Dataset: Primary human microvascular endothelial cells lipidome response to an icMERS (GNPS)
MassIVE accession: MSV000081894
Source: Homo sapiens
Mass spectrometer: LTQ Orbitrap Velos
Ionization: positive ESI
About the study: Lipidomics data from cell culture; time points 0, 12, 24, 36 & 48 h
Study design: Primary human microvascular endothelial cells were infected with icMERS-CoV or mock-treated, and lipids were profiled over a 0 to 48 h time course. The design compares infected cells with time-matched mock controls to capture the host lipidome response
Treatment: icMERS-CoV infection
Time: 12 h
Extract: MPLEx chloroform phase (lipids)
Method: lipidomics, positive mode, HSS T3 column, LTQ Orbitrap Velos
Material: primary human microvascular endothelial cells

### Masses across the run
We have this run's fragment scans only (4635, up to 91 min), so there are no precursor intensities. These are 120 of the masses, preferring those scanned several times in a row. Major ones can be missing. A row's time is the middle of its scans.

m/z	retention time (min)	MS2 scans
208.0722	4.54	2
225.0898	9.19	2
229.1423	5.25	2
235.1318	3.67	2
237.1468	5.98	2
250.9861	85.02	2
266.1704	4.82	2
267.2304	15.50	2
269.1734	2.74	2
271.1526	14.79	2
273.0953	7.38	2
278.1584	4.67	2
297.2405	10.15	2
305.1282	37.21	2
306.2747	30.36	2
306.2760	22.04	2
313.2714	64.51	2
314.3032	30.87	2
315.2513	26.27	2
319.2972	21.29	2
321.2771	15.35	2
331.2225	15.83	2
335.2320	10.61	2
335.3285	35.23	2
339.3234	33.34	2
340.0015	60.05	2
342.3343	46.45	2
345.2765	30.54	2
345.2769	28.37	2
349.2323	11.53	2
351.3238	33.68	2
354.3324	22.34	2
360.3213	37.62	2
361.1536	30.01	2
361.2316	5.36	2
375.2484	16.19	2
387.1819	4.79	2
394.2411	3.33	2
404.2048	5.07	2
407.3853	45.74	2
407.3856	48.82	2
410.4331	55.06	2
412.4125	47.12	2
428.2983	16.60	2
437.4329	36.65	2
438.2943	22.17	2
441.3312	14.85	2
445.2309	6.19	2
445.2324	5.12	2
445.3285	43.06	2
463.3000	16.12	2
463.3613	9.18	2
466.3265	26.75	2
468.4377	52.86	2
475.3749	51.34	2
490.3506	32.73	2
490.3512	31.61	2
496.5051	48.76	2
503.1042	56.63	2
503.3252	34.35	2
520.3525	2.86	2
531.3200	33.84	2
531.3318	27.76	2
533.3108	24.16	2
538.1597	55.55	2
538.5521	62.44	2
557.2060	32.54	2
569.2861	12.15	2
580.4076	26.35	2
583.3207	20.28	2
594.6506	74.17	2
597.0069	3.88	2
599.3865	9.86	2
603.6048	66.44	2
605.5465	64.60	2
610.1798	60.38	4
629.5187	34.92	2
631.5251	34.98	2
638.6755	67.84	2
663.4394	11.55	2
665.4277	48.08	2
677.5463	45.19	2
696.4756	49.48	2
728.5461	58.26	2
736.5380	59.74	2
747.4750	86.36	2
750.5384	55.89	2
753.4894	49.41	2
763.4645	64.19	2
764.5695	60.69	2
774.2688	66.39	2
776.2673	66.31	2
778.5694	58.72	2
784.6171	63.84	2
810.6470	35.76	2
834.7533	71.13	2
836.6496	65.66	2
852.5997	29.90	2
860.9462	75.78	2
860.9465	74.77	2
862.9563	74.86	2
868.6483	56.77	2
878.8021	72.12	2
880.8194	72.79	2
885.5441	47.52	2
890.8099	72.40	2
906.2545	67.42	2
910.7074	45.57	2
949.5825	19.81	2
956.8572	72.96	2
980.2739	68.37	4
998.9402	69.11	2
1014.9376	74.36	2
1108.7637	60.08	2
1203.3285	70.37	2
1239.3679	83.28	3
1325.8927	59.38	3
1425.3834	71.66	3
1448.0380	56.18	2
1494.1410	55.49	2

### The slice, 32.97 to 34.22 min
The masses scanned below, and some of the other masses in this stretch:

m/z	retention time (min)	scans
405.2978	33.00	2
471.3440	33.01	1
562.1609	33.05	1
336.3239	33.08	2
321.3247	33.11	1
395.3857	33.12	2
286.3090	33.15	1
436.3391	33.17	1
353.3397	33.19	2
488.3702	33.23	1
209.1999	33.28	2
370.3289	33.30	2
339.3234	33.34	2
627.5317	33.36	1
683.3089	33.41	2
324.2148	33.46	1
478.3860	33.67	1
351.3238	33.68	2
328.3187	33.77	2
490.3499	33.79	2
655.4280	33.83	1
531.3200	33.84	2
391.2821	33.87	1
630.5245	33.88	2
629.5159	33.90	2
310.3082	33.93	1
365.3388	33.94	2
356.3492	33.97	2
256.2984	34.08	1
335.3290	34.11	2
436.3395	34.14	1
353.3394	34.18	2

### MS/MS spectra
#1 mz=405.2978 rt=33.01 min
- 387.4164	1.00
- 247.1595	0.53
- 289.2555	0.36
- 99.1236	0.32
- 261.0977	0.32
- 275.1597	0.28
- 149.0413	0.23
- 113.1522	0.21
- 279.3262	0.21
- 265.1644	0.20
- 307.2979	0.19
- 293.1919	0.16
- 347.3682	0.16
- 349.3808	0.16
Ion formula C25H41O4+; adduct and structure open. This scan alone may not settle the call. Much of the strong signal is not assigned to this ion.

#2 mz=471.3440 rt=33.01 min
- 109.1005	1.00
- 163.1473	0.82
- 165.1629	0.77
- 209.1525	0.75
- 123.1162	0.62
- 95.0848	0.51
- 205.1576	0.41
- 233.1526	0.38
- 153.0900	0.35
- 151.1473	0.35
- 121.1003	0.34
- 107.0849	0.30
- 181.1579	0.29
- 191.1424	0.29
Likely formula C30H46O4 ([M+H]+, ion C30H47O4+). Confidence 0.80.
Assigned peaks:
m/z 233.1526 C15H21O2+
m/z 209.1525 C13H21O2+
m/z 205.1576 C14H21O+
m/z 191.1424 C13H19O+
m/z 181.1579 C12H21O+
m/z 165.1629 C12H21+
m/z 163.1473 C12H19+
m/z 153.0900 C9H13O2+
m/z 151.1473 C11H19+
m/z 123.1162 C9H15+
m/z 121.1003 C9H13+
m/z 109.1005 C8H13+
m/z 107.0849 C8H11+
m/z 95.0848 C7H11+

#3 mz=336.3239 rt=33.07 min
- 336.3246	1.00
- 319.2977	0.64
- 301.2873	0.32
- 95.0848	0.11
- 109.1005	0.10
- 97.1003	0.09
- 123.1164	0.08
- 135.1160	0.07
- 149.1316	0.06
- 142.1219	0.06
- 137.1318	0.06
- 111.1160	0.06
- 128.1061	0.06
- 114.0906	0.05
Ion formula C22H42NO+; adduct and structure open. Confidence 0.98.
Assigned peaks:
m/z 336.3246 C22H42NO+ precursor
m/z 319.2977 C22H39O+
m/z 301.2873 C22H37+
m/z 149.1316 C11H17+
m/z 142.1219 C8H16NO+
m/z 137.1318 C10H17+
m/z 135.1160 C10H15+
m/z 128.1061 C7H14NO+
m/z 123.1164 C9H15+
m/z 114.0906 C6H12NO+
m/z 111.1160 C8H15+
m/z 109.1005 C8H13+
m/z 97.1003 C7H13+
m/z 95.0848 C7H11+

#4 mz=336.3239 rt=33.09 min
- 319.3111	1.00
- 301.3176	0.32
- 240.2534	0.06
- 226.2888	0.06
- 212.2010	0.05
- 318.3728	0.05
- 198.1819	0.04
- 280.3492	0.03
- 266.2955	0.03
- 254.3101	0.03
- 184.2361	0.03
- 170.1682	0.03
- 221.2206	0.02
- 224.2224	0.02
Ion formula C22H42NO+; adduct and structure open. This scan alone may not settle the call. Much of the strong signal is not assigned to this ion.

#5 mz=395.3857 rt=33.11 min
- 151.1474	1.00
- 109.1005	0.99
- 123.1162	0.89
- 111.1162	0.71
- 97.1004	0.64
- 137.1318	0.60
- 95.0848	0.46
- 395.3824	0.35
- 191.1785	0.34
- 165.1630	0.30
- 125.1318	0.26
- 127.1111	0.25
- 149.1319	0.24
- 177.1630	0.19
Likely formula C26H50O2 ([M+H]+, ion C26H51O2+). Confidence 0.81.
Assigned peaks:
m/z 395.3824 C26H51O2+ precursor
m/z 191.1785 C14H23+
m/z 177.1630 C13H21+
m/z 165.1630 C12H21+
m/z 151.1474 C11H19+
m/z 149.1319 C11H17+
m/z 137.1318 C10H17+
m/z 127.1111 C8H15O+
m/z 125.1318 C9H17+
m/z 123.1162 C9H15+
m/z 111.1162 C8H15+
m/z 109.1005 C8H13+
m/z 97.1004 C7H13+
m/z 95.0848 C7H11+

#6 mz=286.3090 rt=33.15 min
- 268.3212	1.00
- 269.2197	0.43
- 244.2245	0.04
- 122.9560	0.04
Best ion formula, uncertain: C18H40NO+.

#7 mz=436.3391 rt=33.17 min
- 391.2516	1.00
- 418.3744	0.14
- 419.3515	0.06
Best ion formula, uncertain: C26H46NO4+. Much of the strong signal is not assigned to this ion.

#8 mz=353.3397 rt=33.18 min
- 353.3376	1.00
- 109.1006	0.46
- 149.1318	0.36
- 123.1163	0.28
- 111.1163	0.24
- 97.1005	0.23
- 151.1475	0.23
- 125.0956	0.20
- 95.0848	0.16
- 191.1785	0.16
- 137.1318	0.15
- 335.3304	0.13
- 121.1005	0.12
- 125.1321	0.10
Likely formula C23H44O2 ([M+H]+, ion C23H45O2+). Confidence 0.91.
Assigned peaks:
m/z 353.3376 C23H45O2+ precursor
m/z 335.3304 C23H43O+
m/z 191.1785 C14H23+
m/z 151.1475 C11H19+
m/z 149.1318 C11H17+
m/z 137.1318 C10H17+
m/z 125.1321 C9H17+
m/z 125.0956 C8H13O+
m/z 123.1163 C9H15+
m/z 121.1005 C9H13+
m/z 111.1163 C8H15+
m/z 109.1006 C8H13+
m/z 97.1005 C7H13+
m/z 95.0848 C7H11+

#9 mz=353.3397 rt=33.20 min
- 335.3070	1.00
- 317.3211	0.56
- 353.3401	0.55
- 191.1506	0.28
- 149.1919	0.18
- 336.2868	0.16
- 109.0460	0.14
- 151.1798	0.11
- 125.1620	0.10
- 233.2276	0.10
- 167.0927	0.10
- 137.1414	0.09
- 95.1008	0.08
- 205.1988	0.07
Ion formula C23H45O2+; adduct and structure open. This scan alone may not settle the call. Much of the strong signal is not assigned to this ion.

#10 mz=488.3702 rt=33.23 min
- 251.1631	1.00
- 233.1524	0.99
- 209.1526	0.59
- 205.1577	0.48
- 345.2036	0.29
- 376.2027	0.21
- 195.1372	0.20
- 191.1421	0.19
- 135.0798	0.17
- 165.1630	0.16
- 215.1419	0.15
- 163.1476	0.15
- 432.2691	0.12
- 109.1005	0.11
Ion formula C30H50NO4+; adduct and structure open. Confidence 0.99.
Assigned peaks:
m/z 345.2036 C21H29O4+
m/z 251.1631 C15H23O3+
m/z 233.1524 C15H21O2+
m/z 215.1419 C15H19O+
m/z 209.1526 C13H21O2+
m/z 205.1577 C14H21O+
m/z 195.1372 C12H19O2+
m/z 191.1421 C13H19O+
m/z 165.1630 C12H21+
m/z 163.1476 C12H19+
m/z 135.0798 C9H11O+
m/z 109.1005 C8H13+

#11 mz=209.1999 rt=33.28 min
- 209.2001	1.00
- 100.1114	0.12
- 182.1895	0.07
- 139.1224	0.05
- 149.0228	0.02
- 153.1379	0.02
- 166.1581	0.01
Likely formula C13H24N2 ([M+H]+, ion C13H25N2+). Confidence 0.82.
Assigned peaks:
m/z 209.2001 C13H25N2+ precursor
m/z 182.1895 C12H24N+
m/z 166.1581 C11H20N+
m/z 153.1379 C9H17N2+
m/z 139.1224 C8H15N2+
m/z 100.1114 C6H14N+

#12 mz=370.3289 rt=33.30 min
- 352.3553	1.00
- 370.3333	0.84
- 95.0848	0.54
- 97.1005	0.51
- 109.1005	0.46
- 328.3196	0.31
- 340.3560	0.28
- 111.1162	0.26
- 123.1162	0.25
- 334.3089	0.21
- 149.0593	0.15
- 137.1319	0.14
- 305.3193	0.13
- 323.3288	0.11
Mass differences fit 2 H2O to 334.3089, C2H2O to 328.3196. Low-mass fragments fit 137.1319 C10H17+, 123.1162 C9H15+, 111.1162 C8H15+, 109.1005 C8H13+, 97.1005 C7H13+, 95.0848 C7H11+. Formula: undetermined. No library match.

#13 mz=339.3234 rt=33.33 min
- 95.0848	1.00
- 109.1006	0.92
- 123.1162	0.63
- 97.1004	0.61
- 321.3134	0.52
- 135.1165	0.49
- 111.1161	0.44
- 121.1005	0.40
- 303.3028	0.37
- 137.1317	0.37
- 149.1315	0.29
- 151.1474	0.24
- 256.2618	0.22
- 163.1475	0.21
[M+H]+ of C22H42O2. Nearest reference: FA 22:1; the fit is partial. Double-bond position and branching are not determined.
Assigned peaks:
m/z 321.3134 C22H41O+
m/z 303.3028 C22H39+
m/z 163.1475 C12H19+
m/z 151.1474 C11H19+
m/z 149.1315 C11H17+
m/z 137.1317 C10H17+
m/z 135.1165 C10H15+
m/z 123.1162 C9H15+
m/z 121.1005 C9H13+
m/z 111.1161 C8H15+
m/z 109.1006 C8H13+
m/z 97.1004 C7H13+
m/z 95.0848 C7H11+

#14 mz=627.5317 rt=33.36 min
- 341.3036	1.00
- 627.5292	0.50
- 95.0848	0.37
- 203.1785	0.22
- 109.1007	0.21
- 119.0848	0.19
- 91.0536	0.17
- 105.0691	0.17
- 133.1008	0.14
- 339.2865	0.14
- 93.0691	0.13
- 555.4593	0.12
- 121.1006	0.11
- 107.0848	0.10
Likely formula C41H72O5 ([M+H-H2O]+, ion C41H71O4+). Confidence 0.94.
Assigned peaks:
m/z 627.5292 C41H71O4+ precursor
m/z 341.3036 C21H41O3+
m/z 339.2865 C21H39O3+
m/z 203.1785 C15H23+
m/z 133.1008 C10H13+
m/z 121.1006 C9H13+
m/z 119.0848 C9H11+
m/z 109.1007 C8H13+
m/z 107.0848 C8H11+
m/z 105.0691 C8H9+
m/z 95.0848 C7H11+
m/z 93.0691 C7H9+
m/z 91.0536 C7H7+

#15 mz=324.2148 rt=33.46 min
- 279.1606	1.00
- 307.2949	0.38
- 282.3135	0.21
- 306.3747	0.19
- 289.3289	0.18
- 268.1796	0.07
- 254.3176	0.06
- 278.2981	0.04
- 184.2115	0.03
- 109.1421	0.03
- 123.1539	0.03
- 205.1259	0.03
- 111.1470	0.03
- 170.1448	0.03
Best ion formula, uncertain: C18H30NO4+.

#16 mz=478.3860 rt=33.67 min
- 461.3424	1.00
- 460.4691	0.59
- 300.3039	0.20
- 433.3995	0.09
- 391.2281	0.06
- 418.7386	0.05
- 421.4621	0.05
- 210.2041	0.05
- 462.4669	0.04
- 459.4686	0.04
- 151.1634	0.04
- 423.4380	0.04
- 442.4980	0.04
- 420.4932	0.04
Best ion formula, uncertain: C29H52NO4+. This scan alone may not settle the call. Much of the strong signal is not assigned to this ion.

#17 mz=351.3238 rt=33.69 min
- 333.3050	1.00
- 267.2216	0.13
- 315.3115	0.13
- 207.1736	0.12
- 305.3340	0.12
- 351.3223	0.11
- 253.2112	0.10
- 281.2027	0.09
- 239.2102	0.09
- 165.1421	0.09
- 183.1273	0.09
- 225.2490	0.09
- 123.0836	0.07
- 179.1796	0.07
Ion formula C23H43O2+; adduct and structure open. This scan alone may not settle the call. Much of the strong signal is not assigned to this ion.

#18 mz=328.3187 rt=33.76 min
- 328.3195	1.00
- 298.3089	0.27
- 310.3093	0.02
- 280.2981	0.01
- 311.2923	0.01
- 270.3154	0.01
Likely formula C20H41NO2 ([M+H]+, ion C20H42NO2+). Confidence 0.90.
Structure candidates for C20H41NO2 [M+H]+, most likely first:
NAE 18:0, CCCCCCCCCCCCCCCCCC(=O)NCCO (0.42)
N,N-Dimethylsphingosine, CCCCCCCCCCCCCC=CC(O)C(CO)N(C)C (0.03)
not listed (0.55)
Assigned peaks:
m/z 328.3195 C20H42NO2+ precursor
m/z 310.3093 C20H40NO+
m/z 298.3089 C19H40NO+
m/z 280.2981 C19H38N+

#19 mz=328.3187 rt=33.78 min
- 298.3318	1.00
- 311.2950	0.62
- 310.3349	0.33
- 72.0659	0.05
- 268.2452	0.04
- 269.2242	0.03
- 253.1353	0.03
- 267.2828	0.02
Best ion formula, uncertain: C20H42NO2+.

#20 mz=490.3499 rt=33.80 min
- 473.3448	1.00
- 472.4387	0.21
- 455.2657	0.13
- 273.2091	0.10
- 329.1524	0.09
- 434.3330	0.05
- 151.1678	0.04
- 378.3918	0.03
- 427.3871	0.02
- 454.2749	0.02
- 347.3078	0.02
Best ion formula, uncertain: C29H48NO5+. This scan alone may not settle the call. Much of the strong signal is not assigned to this ion.

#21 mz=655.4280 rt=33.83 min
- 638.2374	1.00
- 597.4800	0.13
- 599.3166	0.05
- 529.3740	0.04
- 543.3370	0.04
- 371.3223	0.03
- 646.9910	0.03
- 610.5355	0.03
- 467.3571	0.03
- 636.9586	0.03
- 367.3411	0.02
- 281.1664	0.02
Best ion formula, uncertain: C38H59N2O7+. This ion alone may not settle the call. Much of the strong signal is not assigned to this ion.

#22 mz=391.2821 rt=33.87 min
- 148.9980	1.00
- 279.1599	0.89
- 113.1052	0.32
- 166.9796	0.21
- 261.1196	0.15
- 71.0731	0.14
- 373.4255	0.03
Best ion formula, uncertain: C24H39O4+. This scan alone may not settle the call. Much of the strong signal is not assigned to this ion.

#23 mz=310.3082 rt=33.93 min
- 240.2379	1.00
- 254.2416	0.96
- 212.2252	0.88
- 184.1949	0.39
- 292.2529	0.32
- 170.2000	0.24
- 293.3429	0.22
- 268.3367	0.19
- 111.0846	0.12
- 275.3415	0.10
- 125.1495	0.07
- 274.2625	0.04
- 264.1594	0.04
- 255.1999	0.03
Best ion formula, uncertain: C20H40NO+. This scan alone may not settle the call. Much of the strong signal is not assigned to this ion.

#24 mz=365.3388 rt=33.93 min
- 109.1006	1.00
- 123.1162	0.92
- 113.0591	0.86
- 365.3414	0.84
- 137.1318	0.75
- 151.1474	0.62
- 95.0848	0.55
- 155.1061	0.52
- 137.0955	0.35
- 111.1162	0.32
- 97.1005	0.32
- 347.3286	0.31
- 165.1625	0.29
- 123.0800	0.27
Ion formula C24H45O2+; adduct and structure open. Confidence 0.96.
Assigned peaks:
m/z 365.3414 C24H45O2+ precursor
m/z 347.3286 C24H43O+
m/z 165.1625 C12H21+
m/z 155.1061 C9H15O2+
m/z 151.1474 C11H19+
m/z 137.1318 C10H17+
m/z 137.0955 C9H13O+
m/z 123.1162 C9H15+
m/z 123.0800 C8H11O+
m/z 113.0591 C6H9O2+
m/z 111.1162 C8H15+
m/z 109.1006 C8H13+
m/z 97.1005 C7H13+
m/z 95.0848 C7H11+

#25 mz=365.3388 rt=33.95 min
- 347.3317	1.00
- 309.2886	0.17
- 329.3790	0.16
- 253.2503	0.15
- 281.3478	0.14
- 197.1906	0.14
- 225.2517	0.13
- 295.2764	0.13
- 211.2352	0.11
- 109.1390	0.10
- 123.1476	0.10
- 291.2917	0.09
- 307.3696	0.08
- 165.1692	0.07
Ion formula C24H45O2+; adduct and structure open. This scan alone may not settle the call.

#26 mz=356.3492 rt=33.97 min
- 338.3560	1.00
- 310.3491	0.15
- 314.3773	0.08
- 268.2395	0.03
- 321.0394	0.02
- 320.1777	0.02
Best ion formula, uncertain: C22H46NO2+. This scan alone may not settle the call.

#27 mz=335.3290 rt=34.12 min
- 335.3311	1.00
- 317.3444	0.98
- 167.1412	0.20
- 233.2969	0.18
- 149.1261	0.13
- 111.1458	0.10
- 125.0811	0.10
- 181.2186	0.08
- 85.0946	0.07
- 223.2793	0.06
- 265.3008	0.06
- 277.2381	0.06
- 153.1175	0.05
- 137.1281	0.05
Ion formula C23H43O+; adduct and structure open. This scan alone may not settle the call. Much of the strong signal is not assigned to this ion.

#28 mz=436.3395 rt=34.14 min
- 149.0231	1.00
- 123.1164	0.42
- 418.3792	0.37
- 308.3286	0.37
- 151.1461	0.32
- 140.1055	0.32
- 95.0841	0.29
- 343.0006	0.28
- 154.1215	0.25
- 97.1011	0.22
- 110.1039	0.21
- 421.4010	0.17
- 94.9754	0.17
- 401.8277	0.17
Ion formula C26H46NO4+; adduct and structure open. Confidence 0.95.
Assigned peaks:
m/z 308.3286 C21H42N+
m/z 154.1215 C9H16NO+
m/z 149.0231 C8H5O3+
m/z 123.1164 C9H15+
m/z 97.1011 C7H13+

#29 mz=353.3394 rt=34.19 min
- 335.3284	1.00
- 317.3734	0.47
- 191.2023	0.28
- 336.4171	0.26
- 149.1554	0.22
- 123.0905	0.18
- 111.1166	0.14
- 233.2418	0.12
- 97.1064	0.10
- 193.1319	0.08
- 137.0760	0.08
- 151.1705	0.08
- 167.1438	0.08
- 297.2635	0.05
Likely formula C23H44O2 ([M+H]+, ion C23H45O2+).

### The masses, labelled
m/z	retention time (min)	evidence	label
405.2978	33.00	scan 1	probably C25H41O4+ (the spectrum may be mixed)
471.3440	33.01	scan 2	probably C30H46O4 [M+H]+
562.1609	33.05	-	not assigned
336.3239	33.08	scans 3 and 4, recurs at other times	C22H42NO+ (perhaps background, or a peak's tail)
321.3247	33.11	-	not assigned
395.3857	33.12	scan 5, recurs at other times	probably C26H50O2 [M+H]+ (perhaps background, or a peak's tail)
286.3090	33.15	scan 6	tentatively C18H40NO+
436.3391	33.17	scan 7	tentatively C26H46NO4+ (the spectrum may be mixed)
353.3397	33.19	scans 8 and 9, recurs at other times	probably C23H44O2 [M+H]+ (perhaps background, or a peak's tail)
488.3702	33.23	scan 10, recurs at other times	C30H50NO4+ (perhaps background, or a peak's tail)
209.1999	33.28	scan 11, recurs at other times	probably C13H24N2 [M+H]+ (perhaps background, or a peak's tail)
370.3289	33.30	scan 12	not assigned
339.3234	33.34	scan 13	tentatively FA 22:1 or an isomer, C22H42O2 [M+H]+
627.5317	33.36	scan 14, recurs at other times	probably C41H72O5 [M+H-H2O]+ (perhaps background, or a peak's tail)
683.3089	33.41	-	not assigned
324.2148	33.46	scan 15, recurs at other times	tentatively C18H30NO4+ (perhaps background, or a peak's tail)
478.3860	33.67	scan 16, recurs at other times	tentatively C29H52NO4+ (the spectrum may be mixed) (perhaps background, or a peak's tail)
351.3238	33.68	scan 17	probably C23H43O2+ (the spectrum may be mixed)
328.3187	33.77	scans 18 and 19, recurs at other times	probably C20H41NO2 [M+H]+ (perhaps background, or a peak's tail)
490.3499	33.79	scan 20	tentatively C29H48NO5+ (the spectrum may be mixed)
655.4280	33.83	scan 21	tentatively C38H59N2O7+ (the spectrum may be mixed)
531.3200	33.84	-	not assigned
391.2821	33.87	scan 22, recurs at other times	tentatively C24H39O4+ (the spectrum may be mixed) (perhaps background, or a peak's tail)
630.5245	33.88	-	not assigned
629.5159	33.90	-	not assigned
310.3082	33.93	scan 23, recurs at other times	tentatively C20H40NO+ (the spectrum may be mixed) (perhaps background, or a peak's tail)
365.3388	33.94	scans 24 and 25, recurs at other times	C24H45O2+ (perhaps background, or a peak's tail)
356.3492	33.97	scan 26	tentatively C22H46NO2+
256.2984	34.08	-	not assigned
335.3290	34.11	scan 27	probably C23H43O+ (the spectrum may be mixed)
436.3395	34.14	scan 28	C26H46NO4+
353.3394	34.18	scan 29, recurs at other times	probably C23H44O2 [M+H]+ (perhaps background, or a peak's tail)